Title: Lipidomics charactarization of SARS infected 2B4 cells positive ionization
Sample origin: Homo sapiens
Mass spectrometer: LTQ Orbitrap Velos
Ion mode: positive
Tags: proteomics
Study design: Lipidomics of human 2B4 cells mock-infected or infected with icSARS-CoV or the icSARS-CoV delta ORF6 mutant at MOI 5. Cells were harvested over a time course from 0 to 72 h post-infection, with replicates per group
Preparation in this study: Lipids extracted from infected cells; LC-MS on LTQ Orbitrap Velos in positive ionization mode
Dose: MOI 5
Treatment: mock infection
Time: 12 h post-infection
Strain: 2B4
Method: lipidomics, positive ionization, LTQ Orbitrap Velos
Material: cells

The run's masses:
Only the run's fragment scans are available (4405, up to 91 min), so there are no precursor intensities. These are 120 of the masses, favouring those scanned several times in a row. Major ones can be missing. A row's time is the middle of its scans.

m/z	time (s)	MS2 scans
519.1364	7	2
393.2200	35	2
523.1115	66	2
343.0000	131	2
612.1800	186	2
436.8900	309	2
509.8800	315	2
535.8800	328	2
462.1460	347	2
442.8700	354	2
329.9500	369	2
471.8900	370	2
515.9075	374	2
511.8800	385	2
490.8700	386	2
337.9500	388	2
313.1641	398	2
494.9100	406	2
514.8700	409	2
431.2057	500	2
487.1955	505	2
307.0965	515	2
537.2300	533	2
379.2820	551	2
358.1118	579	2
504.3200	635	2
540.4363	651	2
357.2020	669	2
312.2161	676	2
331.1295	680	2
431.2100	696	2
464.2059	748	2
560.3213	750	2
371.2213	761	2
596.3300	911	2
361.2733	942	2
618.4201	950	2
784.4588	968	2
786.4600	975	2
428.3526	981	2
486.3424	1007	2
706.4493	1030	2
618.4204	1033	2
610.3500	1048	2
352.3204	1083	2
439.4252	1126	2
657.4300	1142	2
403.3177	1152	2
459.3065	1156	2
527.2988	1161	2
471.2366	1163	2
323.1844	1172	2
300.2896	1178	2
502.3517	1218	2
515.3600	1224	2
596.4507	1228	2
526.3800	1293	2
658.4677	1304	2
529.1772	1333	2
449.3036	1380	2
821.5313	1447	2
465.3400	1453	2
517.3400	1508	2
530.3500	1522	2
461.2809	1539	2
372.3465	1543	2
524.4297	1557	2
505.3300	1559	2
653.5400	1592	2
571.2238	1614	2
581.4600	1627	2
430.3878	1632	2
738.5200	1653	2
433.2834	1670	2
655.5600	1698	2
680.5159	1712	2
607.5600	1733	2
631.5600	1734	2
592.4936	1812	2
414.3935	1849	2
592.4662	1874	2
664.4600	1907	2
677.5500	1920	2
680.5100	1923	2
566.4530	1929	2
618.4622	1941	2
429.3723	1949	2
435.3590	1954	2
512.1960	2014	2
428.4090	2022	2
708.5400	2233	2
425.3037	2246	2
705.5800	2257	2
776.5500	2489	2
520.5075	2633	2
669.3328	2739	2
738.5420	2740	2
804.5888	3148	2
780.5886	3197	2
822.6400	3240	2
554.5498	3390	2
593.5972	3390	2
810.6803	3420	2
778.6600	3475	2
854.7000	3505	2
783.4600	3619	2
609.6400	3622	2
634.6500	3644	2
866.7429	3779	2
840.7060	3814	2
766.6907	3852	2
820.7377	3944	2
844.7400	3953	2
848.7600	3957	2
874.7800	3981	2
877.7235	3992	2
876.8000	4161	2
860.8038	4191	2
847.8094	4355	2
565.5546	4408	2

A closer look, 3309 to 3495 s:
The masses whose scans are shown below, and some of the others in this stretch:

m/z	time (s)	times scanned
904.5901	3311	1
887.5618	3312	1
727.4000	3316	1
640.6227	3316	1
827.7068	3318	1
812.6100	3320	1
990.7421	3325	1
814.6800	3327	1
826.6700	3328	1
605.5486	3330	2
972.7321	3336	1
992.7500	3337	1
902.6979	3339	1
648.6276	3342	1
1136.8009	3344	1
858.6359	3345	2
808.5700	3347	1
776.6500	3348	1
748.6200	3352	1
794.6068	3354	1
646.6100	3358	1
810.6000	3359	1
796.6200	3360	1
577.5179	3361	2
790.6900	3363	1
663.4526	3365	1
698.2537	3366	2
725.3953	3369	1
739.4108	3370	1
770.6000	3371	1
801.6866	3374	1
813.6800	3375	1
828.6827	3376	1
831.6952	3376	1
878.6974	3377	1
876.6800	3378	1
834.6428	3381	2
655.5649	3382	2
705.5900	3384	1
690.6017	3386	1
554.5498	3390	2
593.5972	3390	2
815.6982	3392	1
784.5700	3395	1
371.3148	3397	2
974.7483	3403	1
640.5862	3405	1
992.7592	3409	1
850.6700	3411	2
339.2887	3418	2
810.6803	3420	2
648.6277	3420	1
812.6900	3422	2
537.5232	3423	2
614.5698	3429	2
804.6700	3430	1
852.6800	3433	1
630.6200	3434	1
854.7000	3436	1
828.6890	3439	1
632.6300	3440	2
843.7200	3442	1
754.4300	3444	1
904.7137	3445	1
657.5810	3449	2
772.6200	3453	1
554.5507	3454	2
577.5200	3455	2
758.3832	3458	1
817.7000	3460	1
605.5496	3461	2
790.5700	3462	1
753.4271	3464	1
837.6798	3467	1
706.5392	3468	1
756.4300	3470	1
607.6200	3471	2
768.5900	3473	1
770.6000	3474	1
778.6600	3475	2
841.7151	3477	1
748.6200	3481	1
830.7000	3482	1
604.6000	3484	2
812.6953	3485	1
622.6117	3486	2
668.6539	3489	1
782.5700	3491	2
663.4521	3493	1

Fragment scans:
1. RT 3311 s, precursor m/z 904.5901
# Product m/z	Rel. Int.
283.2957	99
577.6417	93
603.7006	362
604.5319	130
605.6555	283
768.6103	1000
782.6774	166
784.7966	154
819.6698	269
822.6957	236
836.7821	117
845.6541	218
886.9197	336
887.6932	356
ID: Ion formula probably C47H87NO13P+. Some main peaks are unassigned, so the spectrum may be mixed.

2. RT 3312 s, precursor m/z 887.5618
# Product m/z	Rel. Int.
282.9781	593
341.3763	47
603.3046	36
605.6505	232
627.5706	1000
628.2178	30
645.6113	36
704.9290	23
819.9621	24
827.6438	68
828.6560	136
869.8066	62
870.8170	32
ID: Ion C47H84O13P+, likely [M+H]+ of C47H83O13P; structure open. A better scan would help confirm this.
Assigned peaks:
  341.3763 = C23H49O+
  627.5706 = C42H75O3+

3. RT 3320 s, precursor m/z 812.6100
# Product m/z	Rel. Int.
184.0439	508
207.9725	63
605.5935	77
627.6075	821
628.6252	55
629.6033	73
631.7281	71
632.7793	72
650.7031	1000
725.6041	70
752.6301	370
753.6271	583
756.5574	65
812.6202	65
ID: Ion formula probably C44H88NNaO8P+. A better scan would help confirm this.
Assigned peaks:
  627.6075 = C43H79O2+
  628.6252 = C39H82NO4+
  725.6041 = C40H86O8P+ loss of C4H2NNa
  812.6202 = precursor

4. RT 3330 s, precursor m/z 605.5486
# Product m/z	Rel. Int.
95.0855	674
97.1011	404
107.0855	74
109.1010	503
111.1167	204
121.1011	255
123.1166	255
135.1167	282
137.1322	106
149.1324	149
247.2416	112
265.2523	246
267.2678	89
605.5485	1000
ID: Ion C39H73O4+, likely [M+H-H2O]+ of C39H74O5; structure open. Class: Glycerolipids.
Assigned peaks:
  95.0855 = C7H11+
  97.1011 = C7H13+
  107.0855 = C8H11+
  109.1010 = C8H13+
  111.1167 = C8H15+
  121.1011 = C9H13+
  123.1166 = C9H15+
  135.1167 = C10H15+
  137.1322 = C10H17+
  149.1324 = C11H17+
  247.2416 = C18H31+
  265.2523 = C18H33O+
  267.2678 = C18H35O+
  605.5485 = precursor

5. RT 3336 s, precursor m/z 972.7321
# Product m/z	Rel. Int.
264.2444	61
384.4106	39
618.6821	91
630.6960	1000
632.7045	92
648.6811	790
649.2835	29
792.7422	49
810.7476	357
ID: Ion formula probably C54H102NO13+. A better scan would help confirm this.

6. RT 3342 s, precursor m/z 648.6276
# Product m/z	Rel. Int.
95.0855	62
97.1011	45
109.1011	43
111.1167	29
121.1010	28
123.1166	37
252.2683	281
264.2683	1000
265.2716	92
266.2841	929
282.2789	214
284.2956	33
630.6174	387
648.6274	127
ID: [M+H]+ of Cer 18:1;O2/24:1, C42H81NO3 (rule-based lipid annotation).
Assigned peaks:
  95.0855 = C7H11+
  97.1011 = C7H13+
  109.1011 = C8H13+
  252.2683 = C17H34N+
  264.2683 = C18H34N+
  266.2841 = C18H36N+
  282.2789 = C18H36NO+
  630.6174 = C42H80NO2+ loss of H2O
  648.6274 = precursor

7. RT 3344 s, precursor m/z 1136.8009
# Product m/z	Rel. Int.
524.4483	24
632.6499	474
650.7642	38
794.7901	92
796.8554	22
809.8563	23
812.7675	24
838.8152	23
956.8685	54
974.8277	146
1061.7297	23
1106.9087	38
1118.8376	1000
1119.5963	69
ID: Ion formula probably C60H114NO18+. A better scan would help confirm this. Some main peaks are unassigned, so the spectrum may be mixed.

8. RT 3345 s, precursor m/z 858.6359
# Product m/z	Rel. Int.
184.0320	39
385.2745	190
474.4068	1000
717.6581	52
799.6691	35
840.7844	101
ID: The ion is C51H89NO7P+. Class: Glycerophospholipids. A better scan would help confirm this.
Assigned peaks:
  385.2745 = C25H37O3+
  474.4068 = C27H57NO3P+

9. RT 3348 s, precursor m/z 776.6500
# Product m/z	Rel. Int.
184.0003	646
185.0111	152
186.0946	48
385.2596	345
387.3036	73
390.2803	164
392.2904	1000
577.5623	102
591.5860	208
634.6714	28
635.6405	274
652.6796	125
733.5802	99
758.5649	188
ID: Ion formula probably C44H91NO7P+. A better scan would help confirm this.
Assigned peaks:
  184.0003 = C3H7NO6P+
  392.2904 = C20H43NO4P+
  591.5860 = C43H75+

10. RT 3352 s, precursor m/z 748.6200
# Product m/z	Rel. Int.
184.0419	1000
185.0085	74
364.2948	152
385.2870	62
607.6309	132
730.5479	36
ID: Ion formula probably C42H87NO7P+. A better scan would help confirm this.

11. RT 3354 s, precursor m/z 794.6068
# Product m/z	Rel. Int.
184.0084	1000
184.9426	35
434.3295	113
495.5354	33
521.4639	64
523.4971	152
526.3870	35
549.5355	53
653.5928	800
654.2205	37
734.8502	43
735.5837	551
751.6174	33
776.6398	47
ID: Ion formula probably C46H85NO7P+. A better scan would help confirm this.

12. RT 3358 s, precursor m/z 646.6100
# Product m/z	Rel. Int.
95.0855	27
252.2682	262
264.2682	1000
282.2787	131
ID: The fragments point to ceramide: Cer 18:1;O2/24:2, C42H79NO3, [M+H]+.
Assigned peaks:
  252.2682 = C17H34N+
  264.2682 = C18H34N+
  282.2787 = C18H36NO+

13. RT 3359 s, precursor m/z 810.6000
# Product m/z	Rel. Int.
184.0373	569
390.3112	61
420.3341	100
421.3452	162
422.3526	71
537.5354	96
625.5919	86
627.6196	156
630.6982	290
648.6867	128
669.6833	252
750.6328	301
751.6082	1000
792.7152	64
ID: Ion formula probably C46H85NO8P+.

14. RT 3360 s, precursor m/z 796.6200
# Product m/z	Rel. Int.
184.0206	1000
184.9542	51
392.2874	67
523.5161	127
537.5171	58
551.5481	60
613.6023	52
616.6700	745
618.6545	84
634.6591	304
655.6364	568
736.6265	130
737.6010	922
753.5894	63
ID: Ion formula probably C46H87NO7P+.

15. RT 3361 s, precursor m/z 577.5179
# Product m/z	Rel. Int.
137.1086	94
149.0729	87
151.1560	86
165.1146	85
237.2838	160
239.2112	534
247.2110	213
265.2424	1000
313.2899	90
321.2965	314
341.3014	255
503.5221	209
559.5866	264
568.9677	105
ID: The ion is C37H69O4+. A better scan would help confirm this. Some main peaks are unassigned, so the spectrum may be mixed.

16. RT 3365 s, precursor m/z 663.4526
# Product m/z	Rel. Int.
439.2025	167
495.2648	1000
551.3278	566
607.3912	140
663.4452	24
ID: [M+H]+ of C42H63O4P; probably Tris(2,4-di-tert-butylphenyl)phosphate, CC(C)(C)c1ccc(OP(=O)(Oc2ccc(C(C)(C)C)cc2C(C)(C)C)Oc2ccc(C(C)(C)C)cc2C(C)(C)C)c(C(C)(C)C)c1 or a near isomer. Class: Organic phosphoric acids and derivatives.
Ranked candidates for C42H63O4P [M+H]+:
  Tris(2,4-di-tert-butylphenyl)phosphate, CC(C)(C)c1ccc(OP(=O)(Oc2ccc(C(C)(C)C)cc2C(C)(C)C)Oc2ccc(C(C)(C)C)cc2C(C)(C)C)c(C(C)(C)C)c1 40%
  tris(3,5-ditert-butylphenyl) phosphate, CC(C)(C)c1cc(OP(=O)(Oc2cc(C(C)(C)C)cc(C(C)(C)C)c2)Oc2cc(C(C)(C)C)cc(C(C)(C)C)c2)cc(C(C)(C)C)c1 4%
  something else 56%
Assigned peaks:
  439.2025 = C26H32O4P+
  495.2648 = C30H40O4P+
  551.3278 = C34H48O4P+
  607.3912 = C38H56O4P+ loss of C4H8

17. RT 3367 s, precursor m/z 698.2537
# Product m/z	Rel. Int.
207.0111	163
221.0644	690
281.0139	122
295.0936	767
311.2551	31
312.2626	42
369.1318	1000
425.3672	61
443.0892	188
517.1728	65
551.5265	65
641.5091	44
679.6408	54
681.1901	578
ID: Likely siloxane background ion. A better scan would help confirm this.

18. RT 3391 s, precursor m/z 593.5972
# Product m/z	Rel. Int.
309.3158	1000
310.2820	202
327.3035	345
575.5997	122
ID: [M+H]+ of C38H76N2O2; probably CCCCCCCCCCCCCCCCCC(=O)NCCNC(=O)CCCCCCCCCCCCCCCCC or a near isomer. Class: Fatty Acyls. A better scan would help confirm this.
Assigned peaks:
  309.3158 = C21H41O+

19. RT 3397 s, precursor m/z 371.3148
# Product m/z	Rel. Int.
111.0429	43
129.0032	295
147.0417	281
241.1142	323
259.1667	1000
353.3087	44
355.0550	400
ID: The ion is C22H43O4+. A better scan would help confirm this. Some main peaks are unassigned, so the spectrum may be mixed.

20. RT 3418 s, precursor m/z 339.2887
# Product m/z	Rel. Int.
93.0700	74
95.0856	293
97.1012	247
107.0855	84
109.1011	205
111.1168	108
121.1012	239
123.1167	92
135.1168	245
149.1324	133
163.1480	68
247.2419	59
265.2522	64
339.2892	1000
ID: The ion is C21H39O3+.
Assigned peaks:
  93.0700 = C7H9+
  95.0856 = C7H11+
  97.1012 = C7H13+
  107.0855 = C8H11+
  109.1011 = C8H13+
  111.1168 = C8H15+
  121.1012 = C9H13+
  123.1167 = C9H15+
  135.1168 = C10H15+
  149.1324 = C11H17+
  163.1480 = C12H19+
  247.2419 = C18H31+ loss of C3H8O3
  265.2522 = C18H33O+ loss of C3H6O2
  339.2892 = precursor

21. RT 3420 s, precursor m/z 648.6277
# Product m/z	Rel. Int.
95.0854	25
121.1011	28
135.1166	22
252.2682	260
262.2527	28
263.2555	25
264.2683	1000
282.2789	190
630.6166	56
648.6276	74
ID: Level 3: Cer 18:1;O2/24:1 | C42H81NO3 | [M+H]+.
Assigned peaks:
  252.2682 = C17H34N+
  264.2683 = C18H34N+
  282.2789 = C18H36NO+
  630.6166 = C42H80NO2+ loss of H2O
  648.6276 = precursor

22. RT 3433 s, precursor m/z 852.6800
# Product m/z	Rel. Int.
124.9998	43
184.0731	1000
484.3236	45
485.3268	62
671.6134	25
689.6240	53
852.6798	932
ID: Lipid: PC O-42:4 (C50H94NO7P, [M+H]+).
Assigned peaks:
  124.9998 = C2H6O4P+
  184.0731 = C5H15NO4P+
  689.6240 = C48H81O2+
  852.6798 = precursor

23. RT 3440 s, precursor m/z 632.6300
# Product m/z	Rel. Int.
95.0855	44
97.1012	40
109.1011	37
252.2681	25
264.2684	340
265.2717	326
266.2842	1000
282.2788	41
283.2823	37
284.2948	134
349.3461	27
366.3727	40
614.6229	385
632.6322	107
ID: Fragments are those of a ceramide. Mass fits Cer 18:1;O2/24:0, C42H83NO3, as [M+H-H2O]+.
Assigned peaks:
  95.0855 = C7H11+
  264.2684 = C18H34N+
  266.2842 = C18H36N+
  282.2788 = C18H36NO+
  284.2948 = C18H38NO+
  366.3727 = C24H48NO+
  614.6229 = C42H80NO+ loss of H2O
  632.6322 = precursor

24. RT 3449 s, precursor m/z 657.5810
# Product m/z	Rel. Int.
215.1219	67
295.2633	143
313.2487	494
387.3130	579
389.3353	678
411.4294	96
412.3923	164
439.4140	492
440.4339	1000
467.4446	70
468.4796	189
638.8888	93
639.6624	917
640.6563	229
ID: The ion is C43H77O4+. A better scan would help confirm this. Some main peaks are unassigned, so the spectrum may be mixed.

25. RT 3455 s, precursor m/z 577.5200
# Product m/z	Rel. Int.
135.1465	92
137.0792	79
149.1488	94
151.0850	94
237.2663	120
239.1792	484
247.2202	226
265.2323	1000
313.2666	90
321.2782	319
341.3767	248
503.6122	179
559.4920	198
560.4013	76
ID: The ion is C37H69O4+. A better scan would help confirm this.

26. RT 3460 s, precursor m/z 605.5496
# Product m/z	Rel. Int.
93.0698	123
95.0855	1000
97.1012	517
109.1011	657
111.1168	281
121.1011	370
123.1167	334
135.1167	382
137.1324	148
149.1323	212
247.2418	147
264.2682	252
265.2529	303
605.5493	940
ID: Ion C39H73O4+, likely [M+H-H2O]+ of C39H74O5; structure open. Class: Glycerolipids.
Assigned peaks:
  93.0698 = C7H9+
  95.0855 = C7H11+
  97.1012 = C7H13+
  109.1011 = C8H13+
  111.1168 = C8H15+
  121.1011 = C9H13+
  123.1167 = C9H15+
  135.1167 = C10H15+
  137.1324 = C10H17+
  149.1323 = C11H17+
  247.2418 = C18H31+
  265.2529 = C18H33O+
  605.5493 = precursor

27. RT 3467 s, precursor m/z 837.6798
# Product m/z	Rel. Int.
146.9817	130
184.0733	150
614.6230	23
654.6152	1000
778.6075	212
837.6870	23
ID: Likely the lipid SM 42:1;O2 (C47H95N2O6P, [M+Na]+).
Assigned peaks:
  146.9817 = C2H5NaO4P+
  778.6075 = C44H86NNaO6P+ loss of C3H9N
  837.6870 = precursor

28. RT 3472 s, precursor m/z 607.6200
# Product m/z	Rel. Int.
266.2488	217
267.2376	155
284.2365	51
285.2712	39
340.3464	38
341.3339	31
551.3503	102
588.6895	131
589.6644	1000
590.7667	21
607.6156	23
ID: Ion formula probably C40H80NO2+. What was isolated is the M+1 isotope of that ion.

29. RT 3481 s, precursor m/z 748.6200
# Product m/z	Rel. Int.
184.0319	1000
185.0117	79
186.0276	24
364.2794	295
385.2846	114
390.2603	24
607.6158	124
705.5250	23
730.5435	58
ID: Ion formula probably C42H87NO7P+. A better scan would help confirm this.

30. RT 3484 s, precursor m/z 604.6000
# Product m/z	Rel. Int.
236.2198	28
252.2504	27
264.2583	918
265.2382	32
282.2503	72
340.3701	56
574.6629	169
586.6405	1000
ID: Ion formula probably C40H78NO2+. A better scan would help confirm this. Some main peaks are unassigned, so the spectrum may be mixed.

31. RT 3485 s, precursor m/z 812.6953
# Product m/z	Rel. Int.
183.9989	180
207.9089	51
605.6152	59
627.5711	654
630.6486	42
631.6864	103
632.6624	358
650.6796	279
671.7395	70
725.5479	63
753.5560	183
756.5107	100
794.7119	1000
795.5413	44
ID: Ion formula probably C48H94NO8+.

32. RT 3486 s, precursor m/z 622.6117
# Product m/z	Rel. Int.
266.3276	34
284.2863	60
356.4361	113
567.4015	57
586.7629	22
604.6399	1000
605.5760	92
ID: The ion is C40H80NO3+. A better scan would help confirm this.

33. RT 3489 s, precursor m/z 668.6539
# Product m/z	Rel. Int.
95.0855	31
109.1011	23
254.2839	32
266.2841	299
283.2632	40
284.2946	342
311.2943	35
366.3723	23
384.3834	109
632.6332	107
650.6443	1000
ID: Ion C42H86NO4+, likely [M+H]+ of C42H85NO4; structure open. Class: Sphingolipids.
Assigned peaks:
  266.2841 = C18H36N+
  283.2632 = C18H35O2+
  284.2946 = C18H38NO+
  384.3834 = C24H50NO2+
  632.6332 = C42H82NO2+ loss of 2 H2O
  650.6443 = C42H84NO3+ loss of H2O

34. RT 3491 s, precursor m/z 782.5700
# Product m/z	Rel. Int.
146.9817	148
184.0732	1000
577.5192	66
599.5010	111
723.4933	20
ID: The ion is C42H82NNaO8P+. Class: Glycerophospholipids.
Assigned peaks:
  146.9817 = C2H5NaO4P+
  577.5192 = C37H69O4+

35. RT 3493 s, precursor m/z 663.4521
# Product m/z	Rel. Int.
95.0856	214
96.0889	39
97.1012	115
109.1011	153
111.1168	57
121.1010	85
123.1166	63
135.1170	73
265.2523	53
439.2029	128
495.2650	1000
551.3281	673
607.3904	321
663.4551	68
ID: [M+H]+ of C42H63O4P; probably Tris(2,4-di-tert-butylphenyl)phosphate, CC(C)(C)c1ccc(OP(=O)(Oc2ccc(C(C)(C)C)cc2C(C)(C)C)Oc2ccc(C(C)(C)C)cc2C(C)(C)C)c(C(C)(C)C)c1 or a near isomer. Class: Organic phosphoric acids and derivatives.
Ranked candidates for C42H63O4P [M+H]+:
  Tris(2,4-di-tert-butylphenyl)phosphate, CC(C)(C)c1ccc(OP(=O)(Oc2ccc(C(C)(C)C)cc2C(C)(C)C)Oc2ccc(C(C)(C)C)cc2C(C)(C)C)c(C(C)(C)C)c1 38%
  tris(3,5-ditert-butylphenyl) phosphate, CC(C)(C)c1cc(OP(=O)(Oc2cc(C(C)(C)C)cc(C(C)(C)C)c2)Oc2cc(C(C)(C)C)cc(C(C)(C)C)c2)cc(C(C)(C)C)c1 4%
  something else 58%
Assigned peaks:
  95.0856 = C7H11+
  97.1012 = C7H13+
  109.1011 = C8H13+
  111.1168 = C8H15+
  121.1010 = C9H13+
  123.1166 = C9H15+
  135.1170 = C10H15+
  265.2523 = C18H33O+
  439.2029 = C26H32O4P+
  495.2650 = C30H40O4P+
  551.3281 = C34H48O4P+
  607.3904 = C38H56O4P+ loss of C4H8
  663.4551 = precursor

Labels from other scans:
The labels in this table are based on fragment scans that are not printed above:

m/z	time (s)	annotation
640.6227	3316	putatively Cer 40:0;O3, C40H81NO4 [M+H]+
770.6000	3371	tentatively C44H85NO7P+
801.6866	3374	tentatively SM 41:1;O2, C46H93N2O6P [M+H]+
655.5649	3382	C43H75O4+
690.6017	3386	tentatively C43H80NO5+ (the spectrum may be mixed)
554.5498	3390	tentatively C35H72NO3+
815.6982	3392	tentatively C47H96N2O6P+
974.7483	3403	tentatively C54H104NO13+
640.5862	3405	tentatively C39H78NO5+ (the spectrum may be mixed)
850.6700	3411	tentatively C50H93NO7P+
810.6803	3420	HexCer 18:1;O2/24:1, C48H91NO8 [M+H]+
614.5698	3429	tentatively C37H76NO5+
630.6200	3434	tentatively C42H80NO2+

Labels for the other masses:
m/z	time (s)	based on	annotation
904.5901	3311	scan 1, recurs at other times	tentatively C47H87NO13P+ (the spectrum may be mixed) (perhaps background, or a peak's tail)
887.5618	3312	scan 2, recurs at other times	probably C47H83O13P [M+H]+ (perhaps background, or a peak's tail)
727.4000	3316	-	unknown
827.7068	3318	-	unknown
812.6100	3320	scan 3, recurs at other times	tentatively C44H88NNaO8P+ (perhaps background, or a peak's tail)
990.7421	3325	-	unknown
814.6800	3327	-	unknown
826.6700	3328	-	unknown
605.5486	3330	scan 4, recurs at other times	probably C39H74O5 [M+H-H2O]+ (perhaps background, or a peak's tail)
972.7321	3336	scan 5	tentatively C54H102NO13+
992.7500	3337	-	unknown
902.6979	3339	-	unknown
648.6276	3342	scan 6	Cer 18:1;O2/24:1, C42H81NO3 [M+H]+
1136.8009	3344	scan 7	tentatively C60H114NO18+ (the spectrum may be mixed)
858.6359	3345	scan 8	probably C51H89NO7P+
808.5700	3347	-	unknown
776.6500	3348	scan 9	tentatively C44H91NO7P+
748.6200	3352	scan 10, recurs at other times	tentatively C42H87NO7P+ (perhaps background, or a peak's tail)
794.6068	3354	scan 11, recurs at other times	tentatively C46H85NO7P+ (perhaps background, or a peak's tail)
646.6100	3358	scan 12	Cer 18:1;O2/24:2, C42H79NO3 [M+H]+
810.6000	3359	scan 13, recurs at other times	tentatively C46H85NO8P+ (perhaps background, or a peak's tail)
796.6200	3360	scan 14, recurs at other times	tentatively C46H87NO7P+ (perhaps background, or a peak's tail)
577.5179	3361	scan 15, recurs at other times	probably C37H69O4+ (the spectrum may be mixed) (perhaps background, or a peak's tail)
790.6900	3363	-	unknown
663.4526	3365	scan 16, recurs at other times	likely Tris(2,4-di-tert-butylphenyl)phosphate or an isomer, C42H63O4P [M+H]+, usually a lab contaminant (perhaps background, or a peak's tail)
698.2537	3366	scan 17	probably a siloxane background ion
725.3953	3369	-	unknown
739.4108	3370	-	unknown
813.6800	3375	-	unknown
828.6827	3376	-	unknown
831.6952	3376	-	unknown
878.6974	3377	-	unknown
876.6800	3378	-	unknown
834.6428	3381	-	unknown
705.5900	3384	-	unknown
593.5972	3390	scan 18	likely CCCCCCCCCCCCCCCCCC(=O)NCCNC(=O)CCCCCCCCCCCCCCCCC or an isomer, C38H76N2O2 [M+H]+, usually a lab contaminant
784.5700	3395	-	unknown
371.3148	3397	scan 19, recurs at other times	probably C22H43O4+ (the spectrum may be mixed) (perhaps background, or a peak's tail)
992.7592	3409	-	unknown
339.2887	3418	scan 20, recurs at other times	C21H39O3+ (perhaps background, or a peak's tail)
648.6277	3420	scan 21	Cer 18:1;O2/24:1, C42H81NO3 [M+H]+
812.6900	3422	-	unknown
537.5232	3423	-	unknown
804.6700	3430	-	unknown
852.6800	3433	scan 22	PC O-42:4, C50H94NO7P [M+H]+
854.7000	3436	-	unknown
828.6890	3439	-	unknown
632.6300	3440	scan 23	Cer 18:1;O2/24:0, C42H83NO3 [M+H-H2O]+
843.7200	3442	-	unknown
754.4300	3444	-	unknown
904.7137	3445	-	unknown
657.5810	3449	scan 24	probably C43H77O4+ (the spectrum may be mixed)
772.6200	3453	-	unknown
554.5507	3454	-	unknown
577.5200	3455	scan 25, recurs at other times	probably C37H69O4+ (perhaps background, or a peak's tail)
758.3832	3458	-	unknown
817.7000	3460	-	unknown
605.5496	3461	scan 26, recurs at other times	probably C39H74O5 [M+H-H2O]+ (perhaps background, or a peak's tail)
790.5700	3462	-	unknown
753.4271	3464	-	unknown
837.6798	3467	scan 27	likely SM 42:1;O2, C47H95N2O6P [M+Na]+
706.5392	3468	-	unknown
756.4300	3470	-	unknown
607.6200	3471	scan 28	perhaps an isotope peak of C40H80NO2+
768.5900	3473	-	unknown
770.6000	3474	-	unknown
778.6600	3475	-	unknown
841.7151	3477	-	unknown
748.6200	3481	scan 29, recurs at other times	tentatively C42H87NO7P+ (perhaps background, or a peak's tail)
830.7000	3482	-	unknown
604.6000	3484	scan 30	tentatively C40H78NO2+ (the spectrum may be mixed)
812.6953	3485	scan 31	tentatively C48H94NO8+
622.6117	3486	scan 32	probably C40H80NO3+
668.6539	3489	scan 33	probably C42H85NO4 [M+H]+
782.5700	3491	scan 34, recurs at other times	C42H82NNaO8P+ (perhaps background, or a peak's tail)
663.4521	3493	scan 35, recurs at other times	likely Tris(2,4-di-tert-butylphenyl)phosphate or an isomer, C42H63O4P [M+H]+, usually a lab contaminant (perhaps background, or a peak's tail)